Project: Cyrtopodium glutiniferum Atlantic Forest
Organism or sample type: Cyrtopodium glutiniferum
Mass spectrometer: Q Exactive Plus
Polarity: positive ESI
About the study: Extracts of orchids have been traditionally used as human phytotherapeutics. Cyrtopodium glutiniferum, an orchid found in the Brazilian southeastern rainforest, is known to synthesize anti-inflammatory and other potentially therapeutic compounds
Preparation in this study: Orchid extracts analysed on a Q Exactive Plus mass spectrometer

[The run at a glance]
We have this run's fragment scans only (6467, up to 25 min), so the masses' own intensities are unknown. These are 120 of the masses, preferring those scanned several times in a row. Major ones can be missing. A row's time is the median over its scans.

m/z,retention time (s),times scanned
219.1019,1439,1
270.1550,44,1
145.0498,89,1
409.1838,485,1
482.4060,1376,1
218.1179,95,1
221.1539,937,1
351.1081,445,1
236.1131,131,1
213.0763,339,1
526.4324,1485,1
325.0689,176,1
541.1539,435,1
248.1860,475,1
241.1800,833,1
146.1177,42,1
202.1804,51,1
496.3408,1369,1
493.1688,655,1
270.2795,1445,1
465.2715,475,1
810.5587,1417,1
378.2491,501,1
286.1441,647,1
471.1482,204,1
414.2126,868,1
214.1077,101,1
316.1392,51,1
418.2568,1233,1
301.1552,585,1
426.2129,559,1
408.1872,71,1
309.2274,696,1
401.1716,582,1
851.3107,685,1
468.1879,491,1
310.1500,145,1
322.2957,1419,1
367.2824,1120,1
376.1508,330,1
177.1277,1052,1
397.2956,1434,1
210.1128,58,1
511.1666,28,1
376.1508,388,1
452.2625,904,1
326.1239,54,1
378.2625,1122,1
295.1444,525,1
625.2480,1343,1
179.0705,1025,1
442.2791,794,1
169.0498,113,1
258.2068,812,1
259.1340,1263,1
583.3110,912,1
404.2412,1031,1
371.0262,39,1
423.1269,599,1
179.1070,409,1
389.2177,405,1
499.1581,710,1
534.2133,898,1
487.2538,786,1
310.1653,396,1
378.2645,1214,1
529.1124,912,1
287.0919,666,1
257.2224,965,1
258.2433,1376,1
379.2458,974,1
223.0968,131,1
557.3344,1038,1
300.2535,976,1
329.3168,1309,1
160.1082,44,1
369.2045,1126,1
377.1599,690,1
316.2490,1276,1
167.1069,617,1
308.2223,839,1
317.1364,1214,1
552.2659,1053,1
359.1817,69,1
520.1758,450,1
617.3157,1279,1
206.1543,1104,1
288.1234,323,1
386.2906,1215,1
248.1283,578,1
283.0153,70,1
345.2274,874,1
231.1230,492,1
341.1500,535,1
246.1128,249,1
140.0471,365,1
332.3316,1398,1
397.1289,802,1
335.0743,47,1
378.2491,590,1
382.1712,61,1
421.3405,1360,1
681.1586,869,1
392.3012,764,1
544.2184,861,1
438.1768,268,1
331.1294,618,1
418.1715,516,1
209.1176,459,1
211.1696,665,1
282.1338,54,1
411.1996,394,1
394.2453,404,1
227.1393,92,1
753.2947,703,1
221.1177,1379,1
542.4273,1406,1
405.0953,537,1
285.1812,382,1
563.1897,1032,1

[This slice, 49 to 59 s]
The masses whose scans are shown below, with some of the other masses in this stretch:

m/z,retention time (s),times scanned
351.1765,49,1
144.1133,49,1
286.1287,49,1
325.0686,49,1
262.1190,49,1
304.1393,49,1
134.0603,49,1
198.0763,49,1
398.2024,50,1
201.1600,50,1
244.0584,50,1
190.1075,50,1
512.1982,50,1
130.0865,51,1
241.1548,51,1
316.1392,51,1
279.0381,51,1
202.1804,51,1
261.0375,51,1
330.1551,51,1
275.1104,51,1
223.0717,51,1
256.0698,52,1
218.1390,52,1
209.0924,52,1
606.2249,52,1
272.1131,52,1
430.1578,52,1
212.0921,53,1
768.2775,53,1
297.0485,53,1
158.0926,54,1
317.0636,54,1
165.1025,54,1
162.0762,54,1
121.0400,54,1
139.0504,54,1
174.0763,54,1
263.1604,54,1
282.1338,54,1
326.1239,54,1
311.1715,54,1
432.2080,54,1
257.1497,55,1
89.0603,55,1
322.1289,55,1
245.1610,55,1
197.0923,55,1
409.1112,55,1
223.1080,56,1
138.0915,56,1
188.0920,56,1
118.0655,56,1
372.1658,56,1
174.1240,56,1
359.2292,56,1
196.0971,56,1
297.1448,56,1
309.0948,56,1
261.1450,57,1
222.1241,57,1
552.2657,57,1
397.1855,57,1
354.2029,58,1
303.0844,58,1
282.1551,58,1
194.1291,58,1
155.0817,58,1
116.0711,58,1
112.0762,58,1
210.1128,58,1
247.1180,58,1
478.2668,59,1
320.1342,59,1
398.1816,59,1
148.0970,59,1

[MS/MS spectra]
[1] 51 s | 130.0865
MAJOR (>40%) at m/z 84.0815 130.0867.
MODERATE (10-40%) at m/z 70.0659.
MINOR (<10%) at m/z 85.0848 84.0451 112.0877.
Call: The ion is C6H12NO2+. Confidence 1.00. Likely class: Carboxylic acids and derivatives.
Annotated peaks: 70.0659 = C4H8N+; 84.0815 = C5H10N+; 130.0867 = precursor

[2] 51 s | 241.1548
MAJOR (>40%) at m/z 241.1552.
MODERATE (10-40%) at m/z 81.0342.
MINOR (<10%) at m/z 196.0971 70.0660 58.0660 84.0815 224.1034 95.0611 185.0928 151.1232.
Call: Tentative composition C12H21N2O3+. Confidence 0.78.
Annotated peaks: 58.0660 = C3H8N+; 70.0660 = C4H8N+; 81.0342 = C5H5O+; 84.0815 = C5H10N+; 95.0611 = C5H7N2+; 151.1232 = C9H15N2+; 185.0928 = C8H13N2O3+; 196.0971 = C10H14NO3+; 241.1552 = precursor

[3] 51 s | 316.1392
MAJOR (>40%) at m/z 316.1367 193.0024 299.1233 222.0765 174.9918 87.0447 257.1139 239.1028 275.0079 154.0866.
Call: Mass differences fit C6H10O5 to 154.0866. Low-mass fragments fit 154.0866 C8H12NO2+, 87.0447 C4H7O2+.

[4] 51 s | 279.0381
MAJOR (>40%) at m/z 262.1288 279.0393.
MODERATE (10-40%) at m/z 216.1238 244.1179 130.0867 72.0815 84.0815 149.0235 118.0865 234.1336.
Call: Low-mass fragments fit 130.0867 C6H12NO2+, 84.0815 C5H10N+, 72.0815 C4H10N+. Possible markers: 84.0815 (lysine or pipecolate immonium).

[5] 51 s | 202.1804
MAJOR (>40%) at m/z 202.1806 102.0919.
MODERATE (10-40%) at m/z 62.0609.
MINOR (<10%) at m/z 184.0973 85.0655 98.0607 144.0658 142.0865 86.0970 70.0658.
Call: [M+H]+ of C11H23NO2, probably 4-Hydroxy-1-(2-hydroxyethyl)-2,2,6,6-tetramethylpiperidine, CC1(C)CC(O)CC(C)(C)N1CCO. Confidence 0.75.
Possible structures for C11H23NO2 [M+H]+ (probability): 75% 4-Hydroxy-1-(2-hydroxyethyl)-2,2,6,6-tetramethylpiperidine, CC1(C)CC(O)CC(C)(C)N1CCO; 4% 1-(2-hydroxyethyl)-2,2,5,6-tetramethylpiperidin-4-ol, CC1C(O)CC(C)(C)N(CCO)C1C; 4% 1-(2-hydroxyethyl)-2,2,5,5-tetramethylpiperidin-4-ol, CC1(C)CN(CCO)C(C)(C)CC1O; 17% something else
Annotated peaks: 62.0609 = C2H8NO+; 70.0658 = C4H8N+; 85.0655 = C5H9O+; 86.0970 = C5H12N+; 98.0607 = C5H8NO+; 102.0919 = C5H12NO+; 202.1806 = precursor

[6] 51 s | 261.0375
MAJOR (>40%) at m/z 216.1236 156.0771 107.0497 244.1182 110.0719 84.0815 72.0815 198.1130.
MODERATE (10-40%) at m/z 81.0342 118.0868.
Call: Low-mass fragments fit 156.0771 C6H10N3O2+, 110.0719 C5H8N3+, 107.0497 C7H7O+, 84.0815 C5H10N+, 81.0342 C5H5O+. Possible markers: 110.0719 (histidine immonium), 84.0815 (lysine or pipecolate immonium).

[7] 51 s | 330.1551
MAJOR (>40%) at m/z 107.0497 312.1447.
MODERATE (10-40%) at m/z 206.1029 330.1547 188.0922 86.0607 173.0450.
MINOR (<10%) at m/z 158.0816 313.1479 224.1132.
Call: Ion C15H24NO7+, likely [M+H]+ of C15H23NO7; structure open. Confidence 0.98.
Annotated peaks: 86.0607 = C4H8NO+; 107.0497 = C7H7O+; 158.0816 = C7H12NO3+; 173.0450 = C7H9O5+; 188.0922 = C8H14NO4+; 206.1029 = C8H16NO5+; 224.1132 = C8H18NO6+; 330.1547 = precursor

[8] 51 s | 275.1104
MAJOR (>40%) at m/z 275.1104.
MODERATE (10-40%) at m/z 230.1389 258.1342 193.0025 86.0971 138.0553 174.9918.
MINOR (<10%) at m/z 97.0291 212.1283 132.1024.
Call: Low-mass fragments fit 138.0553 C7H8NO2+, 132.1024 C6H14NO2+, 97.0291 C5H5O2+, 86.0971 C5H12N+. Possible markers: 86.0971 (leucine or isoleucine immonium).

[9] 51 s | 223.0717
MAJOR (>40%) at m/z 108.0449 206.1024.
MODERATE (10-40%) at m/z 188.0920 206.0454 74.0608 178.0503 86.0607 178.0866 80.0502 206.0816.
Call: Tentative composition C10H11N2O4+. Confidence 0.77.
Annotated peaks: 80.0502 = C5H6N+; 86.0607 = C4H8NO+; 108.0449 = C6H6NO+; 178.0503 = C9H8NO3+; 206.0454 = C10H8NO4+

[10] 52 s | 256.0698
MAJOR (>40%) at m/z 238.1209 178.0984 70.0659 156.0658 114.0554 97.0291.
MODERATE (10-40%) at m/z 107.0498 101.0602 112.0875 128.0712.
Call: Low-mass fragments fit 114.0554 C5H8NO2+, 112.0875 C5H10N3+, 107.0498 C7H7O+, 101.0602 C5H9O2+, 97.0291 C5H5O2+, 70.0659 C4H8N+. Possible markers: 70.0659 (proline immonium).

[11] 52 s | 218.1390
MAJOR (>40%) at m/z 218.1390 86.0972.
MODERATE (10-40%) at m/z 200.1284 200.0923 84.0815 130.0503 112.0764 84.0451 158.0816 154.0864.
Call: The ion is C10H20NO4+. Confidence 0.99.
Annotated peaks: 84.0451 = C4H6NO+; 84.0815 = C5H10N+; 86.0972 = C5H12N+; 112.0764 = C6H10NO+; 130.0503 = C5H8NO3+; 154.0864 = C8H12NO2+; 158.0816 = C7H12NO3+; 200.1284 = C10H18NO3+; 218.1390 = precursor

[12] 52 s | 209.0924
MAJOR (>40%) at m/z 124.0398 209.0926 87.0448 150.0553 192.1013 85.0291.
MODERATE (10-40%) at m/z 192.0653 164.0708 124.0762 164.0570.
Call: The ion is C10H13N2O3+. Confidence 1.00.
Annotated peaks: 85.0291 = C4H5O2+; 87.0448 = C4H7O2+; 124.0398 = C6H6NO2+; 124.0762 = C7H10NO+; 150.0553 = C8H8NO2+; 164.0708 = C9H10NO2+; 209.0926 = precursor

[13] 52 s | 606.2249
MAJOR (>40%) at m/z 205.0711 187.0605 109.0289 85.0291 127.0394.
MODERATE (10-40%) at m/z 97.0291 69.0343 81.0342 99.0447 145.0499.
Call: Ion C22H40NO18+, likely [M+NH4]+ of C22H36O18; structure open. Confidence 0.99.
Annotated peaks: 69.0343 = C4H5O+; 81.0342 = C5H5O+; 85.0291 = C4H5O2+; 97.0291 = C5H5O2+; 99.0447 = C5H7O2+; 109.0289 = C6H5O2+; 127.0394 = C6H7O3+; 145.0499 = C6H9O4+; 187.0605 = C8H11O5+; 205.0711 = C8H13O6+

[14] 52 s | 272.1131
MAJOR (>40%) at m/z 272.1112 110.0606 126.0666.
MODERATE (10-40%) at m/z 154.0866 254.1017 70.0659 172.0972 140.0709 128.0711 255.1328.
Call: Mass differences fit C5H8O4 to 140.0709, C6H10O5 to 110.0606. Low-mass fragments fit 172.0972 C8H14NO3+, 154.0866 C8H12NO2+, 140.0709 C7H10NO2+, 128.0711 C6H10NO2+, 126.0666 C5H8N3O+, 110.0606 C6H8NO+, 70.0659 C4H8N+. Possible markers: 70.0659 (proline immonium).

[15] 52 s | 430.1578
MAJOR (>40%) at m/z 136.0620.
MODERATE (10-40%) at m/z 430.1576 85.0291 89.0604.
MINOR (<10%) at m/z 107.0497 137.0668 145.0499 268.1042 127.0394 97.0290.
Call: Tentative composition C16H24N5O9+. Confidence 0.65.
Possible structures for C16H23N5O9 [M+H]+ (probability): 8% Nc1ncnc2c1ncn2C1OC(CO)C(OC2OC(CO)C(O)C(O)C2O)C1O; 3% Nc1ncnc2c1ncn2C1OC(COC2OC(CO)C(O)C(O)C2O)C(O)C1O (in silico); 89% something else
Annotated peaks: 85.0291 = C4H5O2+; 89.0604 = C4H9O2+; 107.0497 = C7H7O+; 145.0499 = C6H9O4+; 268.1042 = C9H18NO8+; 430.1576 = precursor

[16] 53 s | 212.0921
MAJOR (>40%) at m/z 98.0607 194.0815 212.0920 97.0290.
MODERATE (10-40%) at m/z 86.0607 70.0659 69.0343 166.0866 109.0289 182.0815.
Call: The ion is C10H14NO4+. Confidence 1.00.
Annotated peaks: 69.0343 = C4H5O+; 70.0659 = C4H8N+; 86.0607 = C4H8NO+; 97.0290 = C5H5O2+; 98.0607 = C5H8NO+; 109.0289 = C6H5O2+; 166.0866 = C9H12NO2+; 182.0815 = C9H12NO3+; 194.0815 = C10H12NO3+; 212.0920 = precursor

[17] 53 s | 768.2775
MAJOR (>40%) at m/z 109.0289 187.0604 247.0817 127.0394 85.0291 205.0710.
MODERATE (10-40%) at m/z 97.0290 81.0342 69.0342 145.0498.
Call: [M+NH4]+ of C28H46O23; a weak lead is CC(=O)OCC1OC(O)C(O)C(OC2OC(CO)C(O)C(OC3OC(CO)C(O)C(OC(C)=O)C3OC3OC(CO)C(O)C(O)C3O)C2O)C1O or something close to it. Confidence 0.51.
Annotated peaks: 69.0342 = C4H5O+; 81.0342 = C5H5O+; 85.0291 = C4H5O2+; 97.0290 = C5H5O2+; 109.0289 = C6H5O2+; 127.0394 = C6H7O3+; 145.0498 = C6H9O4+; 187.0604 = C8H11O5+; 205.0710 = C8H13O6+; 247.0817 = C10H15O7+

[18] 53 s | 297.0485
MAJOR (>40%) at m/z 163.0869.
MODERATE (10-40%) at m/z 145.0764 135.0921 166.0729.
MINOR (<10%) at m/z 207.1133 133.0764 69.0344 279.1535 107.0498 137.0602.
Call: Low-mass fragments fit 166.0729 C6H8N5O+, 145.0764 C9H9N2+, 107.0498 C7H7O+.

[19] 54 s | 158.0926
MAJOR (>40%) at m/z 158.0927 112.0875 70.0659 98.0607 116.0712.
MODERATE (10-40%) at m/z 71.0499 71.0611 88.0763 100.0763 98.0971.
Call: Ion C6H12N3O2+, likely [M+H]+ of C6H11N3O2; structure open. Confidence 0.83.
Annotated peaks: 70.0659 = C4H8N+; 71.0499 = C4H7O+; 71.0611 = C3H7N2+; 88.0763 = C4H10NO+; 98.0607 = C5H8NO+; 100.0763 = C5H10NO+; 112.0875 = C5H10N3+; 116.0712 = C5H10NO2+; 158.0927 = precursor

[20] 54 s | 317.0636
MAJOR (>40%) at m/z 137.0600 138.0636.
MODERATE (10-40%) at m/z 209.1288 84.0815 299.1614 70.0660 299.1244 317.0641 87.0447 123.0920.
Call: Low-mass fragments fit 123.0920 C7H11N2+, 87.0447 C4H7O2+, 84.0815 C5H10N+. Possible markers: 84.0815 (lysine or pipecolate immonium).

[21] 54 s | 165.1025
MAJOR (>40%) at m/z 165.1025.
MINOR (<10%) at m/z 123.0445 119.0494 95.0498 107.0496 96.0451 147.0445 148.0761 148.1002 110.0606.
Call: The ion is C9H13N2O+. Confidence 0.99.
Annotated peaks: 95.0498 = C6H7O+; 96.0451 = C5H6NO+; 107.0496 = C7H7O+; 110.0606 = C6H8NO+; 119.0494 = C8H7O+; 148.0761 = C9H10NO+; 148.1002 = C9H12N2+•; 165.1025 = precursor

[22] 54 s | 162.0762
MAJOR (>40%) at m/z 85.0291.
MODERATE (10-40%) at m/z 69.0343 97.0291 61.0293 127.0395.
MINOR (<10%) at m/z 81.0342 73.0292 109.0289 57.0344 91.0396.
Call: The ion is C6H12NO4+. Confidence 1.00.
Annotated peaks: 57.0344 = C3H5O+; 61.0293 = C2H5O2+; 69.0343 = C4H5O+; 73.0292 = C3H5O2+; 81.0342 = C5H5O+; 85.0291 = C4H5O2+; 91.0396 = C3H7O3+; 97.0291 = C5H5O2+; 109.0289 = C6H5O2+; 127.0395 = C6H7O3+

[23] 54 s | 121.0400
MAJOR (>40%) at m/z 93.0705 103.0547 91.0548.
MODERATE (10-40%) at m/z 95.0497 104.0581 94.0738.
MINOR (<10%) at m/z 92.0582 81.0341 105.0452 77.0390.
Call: The ion is C6H5N2O+. A better scan would help confirm this. Some main peaks are unassigned, so the spectrum may be mixed.

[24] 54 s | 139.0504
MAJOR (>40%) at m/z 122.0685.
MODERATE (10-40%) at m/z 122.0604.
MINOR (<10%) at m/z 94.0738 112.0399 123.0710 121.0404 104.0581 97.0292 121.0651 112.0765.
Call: The ion is C6H7N2O2+. A better scan would help confirm this. Some main peaks are unassigned, so the spectrum may be mixed.

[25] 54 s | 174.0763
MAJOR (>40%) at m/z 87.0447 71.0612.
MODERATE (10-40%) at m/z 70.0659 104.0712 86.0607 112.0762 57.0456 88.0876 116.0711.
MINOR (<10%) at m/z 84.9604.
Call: Ion C7H12NO4+, likely [M+H]+ of C7H11NO4; structure open. Confidence 0.84.
Possible structures for C7H11NO4 [M+H]+ (probability): 13% CC(=O)C(=O)NCCCC(=O)O (in silico); 87% something else
Annotated peaks: 70.0659 = C4H8N+; 86.0607 = C4H8NO+; 87.0447 = C4H7O2+; 104.0712 = C4H10NO2+; 112.0762 = C6H10NO+; 116.0711 = C5H10NO2+

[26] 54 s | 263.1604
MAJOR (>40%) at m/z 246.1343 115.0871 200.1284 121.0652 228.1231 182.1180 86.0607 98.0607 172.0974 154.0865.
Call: The ion is C11H23N2O5+. Confidence 0.94.
Annotated peaks: 86.0607 = C4H8NO+; 98.0607 = C5H8NO+; 115.0871 = C5H11N2O+; 121.0652 = C8H9O+; 154.0865 = C8H12NO2+; 172.0974 = C8H14NO3+; 182.1180 = C10H16NO2+; 200.1284 = C10H18NO3+; 246.1343 = C11H20NO5+

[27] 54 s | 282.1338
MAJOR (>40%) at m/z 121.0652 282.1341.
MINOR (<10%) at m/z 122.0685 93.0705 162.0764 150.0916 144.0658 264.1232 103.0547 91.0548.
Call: The ion is C14H20NO5+. Confidence 1.00.
Annotated peaks: 93.0705 = C7H9+; 121.0652 = C8H9O+; 162.0764 = C6H12NO4+; 282.1341 = precursor

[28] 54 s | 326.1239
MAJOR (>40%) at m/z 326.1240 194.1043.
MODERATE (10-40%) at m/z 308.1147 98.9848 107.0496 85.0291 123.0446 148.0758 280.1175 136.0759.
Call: The ion is C15H20NO7+. Confidence 0.96.
Annotated peaks: 85.0291 = C4H5O2+; 107.0496 = C7H7O+; 123.0446 = C7H7O2+; 136.0759 = C8H10NO+; 148.0758 = C9H10NO+; 308.1147 = C15H18NO6+; 326.1240 = precursor

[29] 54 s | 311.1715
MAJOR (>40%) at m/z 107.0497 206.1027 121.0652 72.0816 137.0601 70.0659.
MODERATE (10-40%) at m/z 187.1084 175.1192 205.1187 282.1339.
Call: Low-mass fragments fit 121.0652 C8H9O+, 107.0497 C7H7O+, 72.0816 C4H10N+, 70.0659 C4H8N+. Possible markers: 70.0659 (proline immonium).

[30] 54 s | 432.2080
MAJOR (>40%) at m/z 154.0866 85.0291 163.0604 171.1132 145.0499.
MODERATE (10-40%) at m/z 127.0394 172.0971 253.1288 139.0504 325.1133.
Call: The ion is C16H34NO12+. Confidence 0.99.
Annotated peaks: 85.0291 = C4H5O2+; 127.0394 = C6H7O3+; 145.0499 = C6H9O4+; 154.0866 = C8H12NO2+; 163.0604 = C6H11O5+; 172.0971 = C8H14NO3+; 253.1288 = C10H21O7+

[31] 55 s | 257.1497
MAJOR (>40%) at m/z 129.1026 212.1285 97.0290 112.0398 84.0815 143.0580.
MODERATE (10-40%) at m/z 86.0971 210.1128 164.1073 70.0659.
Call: Tentative composition C12H21N2O4+. This ion alone may not settle the call. Confidence 0.84.
Annotated peaks: 70.0659 = C4H8N+; 84.0815 = C5H10N+; 86.0971 = C5H12N+; 97.0290 = C5H5O2+; 112.0398 = C5H6NO2+; 129.1026 = C6H13N2O+; 164.1073 = C10H14NO+; 210.1128 = C11H16NO3+; 212.1285 = C11H18NO3+

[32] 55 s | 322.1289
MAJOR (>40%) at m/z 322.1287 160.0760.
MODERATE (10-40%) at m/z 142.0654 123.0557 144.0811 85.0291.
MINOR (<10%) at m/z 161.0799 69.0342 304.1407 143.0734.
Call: Ion C16H20NO6+, likely [M+H]+ of C16H19NO6; structure open. Confidence 0.95.
Annotated peaks: 69.0342 = C4H5O+; 85.0291 = C4H5O2+; 142.0654 = C10H8N+; 144.0811 = C10H10N+; 160.0760 = C10H10NO+; 322.1287 = precursor

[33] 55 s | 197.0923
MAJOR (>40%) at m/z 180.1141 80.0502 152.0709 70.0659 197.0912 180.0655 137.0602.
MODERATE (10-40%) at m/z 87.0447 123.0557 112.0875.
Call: Mass differences fit NH3 to 180.0655, CH3NO to 152.0709. Low-mass fragments fit 152.0709 C8H10NO2+, 123.0557 C6H7N2O+, 87.0447 C4H7O2+, 80.0502 C5H6N+, 70.0659 C4H8N+. Possible markers: 70.0659 (proline immonium).

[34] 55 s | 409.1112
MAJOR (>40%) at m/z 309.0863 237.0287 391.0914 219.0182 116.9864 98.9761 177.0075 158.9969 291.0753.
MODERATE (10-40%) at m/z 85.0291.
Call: Low-mass fragments fit 85.0291 C4H5O2+.

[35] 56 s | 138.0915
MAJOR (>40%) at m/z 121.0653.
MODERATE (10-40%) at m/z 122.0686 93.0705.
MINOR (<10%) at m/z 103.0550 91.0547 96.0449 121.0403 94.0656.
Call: The ion is C8H12NO+. Confidence 1.00.
Annotated peaks: 93.0705 = C7H9+; 103.0550 = C8H7+; 121.0653 = C8H9O+

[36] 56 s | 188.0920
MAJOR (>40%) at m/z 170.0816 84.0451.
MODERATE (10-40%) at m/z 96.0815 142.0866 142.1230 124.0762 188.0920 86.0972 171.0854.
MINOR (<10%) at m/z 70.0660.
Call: The ion is C8H14NO4+. Confidence 1.00.
Annotated peaks: 70.0660 = C4H8N+; 84.0451 = C4H6NO+; 86.0972 = C5H12N+; 96.0815 = C6H10N+; 124.0762 = C7H10NO+; 142.0866 = C7H12NO2+; 170.0816 = C8H12NO3+; 188.0920 = precursor

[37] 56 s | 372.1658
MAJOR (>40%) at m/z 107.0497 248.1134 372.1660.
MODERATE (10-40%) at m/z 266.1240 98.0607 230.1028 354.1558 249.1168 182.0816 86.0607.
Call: The ion is C17H26NO8+. Confidence 0.99.
Annotated peaks: 86.0607 = C4H8NO+; 98.0607 = C5H8NO+; 107.0497 = C7H7O+; 182.0816 = C9H12NO3+; 230.1028 = C10H16NO5+; 248.1134 = C10H18NO6+; 266.1240 = C10H20NO7+; 354.1558 = C17H24NO7+; 372.1660 = precursor

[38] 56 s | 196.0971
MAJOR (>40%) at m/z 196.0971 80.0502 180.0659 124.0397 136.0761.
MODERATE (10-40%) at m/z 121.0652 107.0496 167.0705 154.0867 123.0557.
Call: The ion is C10H14NO3+. Confidence 1.00.
Annotated peaks: 80.0502 = C5H6N+; 107.0496 = C7H7O+; 121.0652 = C8H9O+; 124.0397 = C6H6NO2+; 136.0761 = C8H10NO+; 154.0867 = C8H12NO2+; 167.0705 = C9H11O3+; 180.0659 = C9H10NO3+; 196.0971 = precursor

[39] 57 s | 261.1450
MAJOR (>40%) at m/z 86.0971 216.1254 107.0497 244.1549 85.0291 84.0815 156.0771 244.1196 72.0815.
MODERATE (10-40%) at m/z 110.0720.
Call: The ion is C11H21N2O5+. Confidence 0.98.
Annotated peaks: 72.0815 = C4H10N+; 84.0815 = C5H10N+; 85.0291 = C4H5O2+; 86.0971 = C5H12N+; 107.0497 = C7H7O+; 244.1196 = C11H18NO5+

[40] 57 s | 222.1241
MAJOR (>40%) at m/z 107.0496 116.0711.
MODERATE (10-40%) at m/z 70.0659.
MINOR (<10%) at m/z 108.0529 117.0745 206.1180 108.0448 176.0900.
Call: Tentative composition C11H16N3O2+. Confidence 0.88.
Annotated peaks: 70.0659 = C4H8N+; 107.0496 = C7H7O+; 116.0711 = C5H10NO2+

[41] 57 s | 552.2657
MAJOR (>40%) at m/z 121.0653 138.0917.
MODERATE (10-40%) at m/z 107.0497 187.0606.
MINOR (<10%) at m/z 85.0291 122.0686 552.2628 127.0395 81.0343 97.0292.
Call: Tentative composition C24H42NO13+. Confidence 0.51.
Annotated peaks: 81.0343 = C5H5O+; 85.0291 = C4H5O2+; 97.0292 = C5H5O2+; 107.0497 = C7H7O+; 121.0653 = C8H9O+; 127.0395 = C6H7O3+; 138.0917 = C8H12NO+; 187.0606 = C8H11O5+; 552.2628 = precursor

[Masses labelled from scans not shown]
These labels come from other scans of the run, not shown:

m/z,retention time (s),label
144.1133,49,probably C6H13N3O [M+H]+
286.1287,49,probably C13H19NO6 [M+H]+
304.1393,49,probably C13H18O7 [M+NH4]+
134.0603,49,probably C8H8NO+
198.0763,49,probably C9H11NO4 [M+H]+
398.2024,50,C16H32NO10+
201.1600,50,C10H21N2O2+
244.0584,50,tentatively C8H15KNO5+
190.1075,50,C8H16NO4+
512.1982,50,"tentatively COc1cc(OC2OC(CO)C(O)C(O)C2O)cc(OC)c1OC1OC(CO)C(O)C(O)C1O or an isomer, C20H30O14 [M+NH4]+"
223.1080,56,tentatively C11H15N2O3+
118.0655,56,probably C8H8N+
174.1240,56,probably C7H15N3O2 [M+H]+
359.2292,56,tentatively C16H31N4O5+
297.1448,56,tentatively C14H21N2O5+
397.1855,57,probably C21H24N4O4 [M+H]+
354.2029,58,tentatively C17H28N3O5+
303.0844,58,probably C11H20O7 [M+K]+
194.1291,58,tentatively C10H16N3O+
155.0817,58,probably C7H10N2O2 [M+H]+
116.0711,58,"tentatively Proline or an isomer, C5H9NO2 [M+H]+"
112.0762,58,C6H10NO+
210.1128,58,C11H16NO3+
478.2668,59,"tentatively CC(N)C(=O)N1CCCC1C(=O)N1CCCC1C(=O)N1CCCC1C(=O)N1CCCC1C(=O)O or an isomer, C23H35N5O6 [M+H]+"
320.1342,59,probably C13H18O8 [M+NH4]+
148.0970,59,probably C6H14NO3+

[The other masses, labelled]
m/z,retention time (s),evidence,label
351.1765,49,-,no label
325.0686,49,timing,probably [M+K]+ of the molecule that gives 304.1393 (C13H18O7)
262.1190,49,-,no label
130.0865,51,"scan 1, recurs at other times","C6H12NO2+ (perhaps background, or a peak's tail)"
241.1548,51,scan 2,tentatively C12H21N2O3+
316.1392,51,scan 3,no label
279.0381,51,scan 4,no label
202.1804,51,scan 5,"likely 4-Hydroxy-1-(2-hydroxyethyl)-2,2,6,6-tetramethylpiperidine, C11H23NO2 [M+H]+, usually a lab contaminant"
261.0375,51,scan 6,no label
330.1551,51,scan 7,probably C15H23NO7 [M+H]+
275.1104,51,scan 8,no label
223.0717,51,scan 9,tentatively C10H11N2O4+
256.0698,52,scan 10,no label
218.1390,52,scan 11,C10H20NO4+
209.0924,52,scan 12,C10H13N2O3+
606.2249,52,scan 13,probably C22H36O18 [M+NH4]+
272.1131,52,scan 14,no label
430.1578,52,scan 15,tentatively C16H24N5O9+
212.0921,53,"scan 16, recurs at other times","C10H14NO4+ (perhaps background, or a peak's tail)"
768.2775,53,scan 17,"tentatively CC(=O)OCC1OC(O)C(O)C(OC2OC(CO)C(O)C(OC3OC(CO)C(O)C(OC(C)=O)C3OC3OC(CO)C(O)C(O)C3O)C2O)C1O or an isomer, C28H46O23 [M+NH4]+"
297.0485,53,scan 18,no label
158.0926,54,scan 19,probably C6H11N3O2 [M+H]+
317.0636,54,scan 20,no label
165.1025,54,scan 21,C9H13N2O+
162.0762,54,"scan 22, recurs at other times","C6H12NO4+ (perhaps background, or a peak's tail)"
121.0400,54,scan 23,probably C6H5N2O+ (the spectrum may be mixed)
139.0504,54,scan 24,probably C6H7N2O2+ (the spectrum may be mixed)
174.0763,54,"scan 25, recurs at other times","probably C7H11NO4 [M+H]+ (perhaps background, or a peak's tail)"
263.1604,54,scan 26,C11H23N2O5+
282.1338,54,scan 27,C14H20NO5+
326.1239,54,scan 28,C15H20NO7+
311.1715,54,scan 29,no label
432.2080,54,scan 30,C16H34NO12+
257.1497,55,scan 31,tentatively C12H21N2O4+
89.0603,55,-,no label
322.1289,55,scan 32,probably C16H19NO6 [M+H]+
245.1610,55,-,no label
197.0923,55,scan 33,no label
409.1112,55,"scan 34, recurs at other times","no label (perhaps background, or a peak's tail)"
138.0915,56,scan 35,C8H12NO+
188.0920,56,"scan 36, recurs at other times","C8H14NO4+ (perhaps background, or a peak's tail)"
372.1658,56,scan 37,C17H26NO8+
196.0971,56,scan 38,C10H14NO3+
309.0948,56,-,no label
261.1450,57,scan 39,C11H21N2O5+
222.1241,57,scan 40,tentatively C11H16N3O2+
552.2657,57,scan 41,tentatively C24H42NO13+
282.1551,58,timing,probably [M+NH4]+ of the molecule that gives 303.0844 (C11H20O7)
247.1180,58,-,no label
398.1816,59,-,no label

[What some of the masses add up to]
- At 49 s, 2 masses probably come from one molecule, C13H18O7: 304.1393 [M+NH4]+ and 325.0686 [M+K]+.
- At 58 s, 2 masses probably come from one molecule, C11H20O7: 303.0844 [M+K]+ and 282.1551 [M+NH4]+.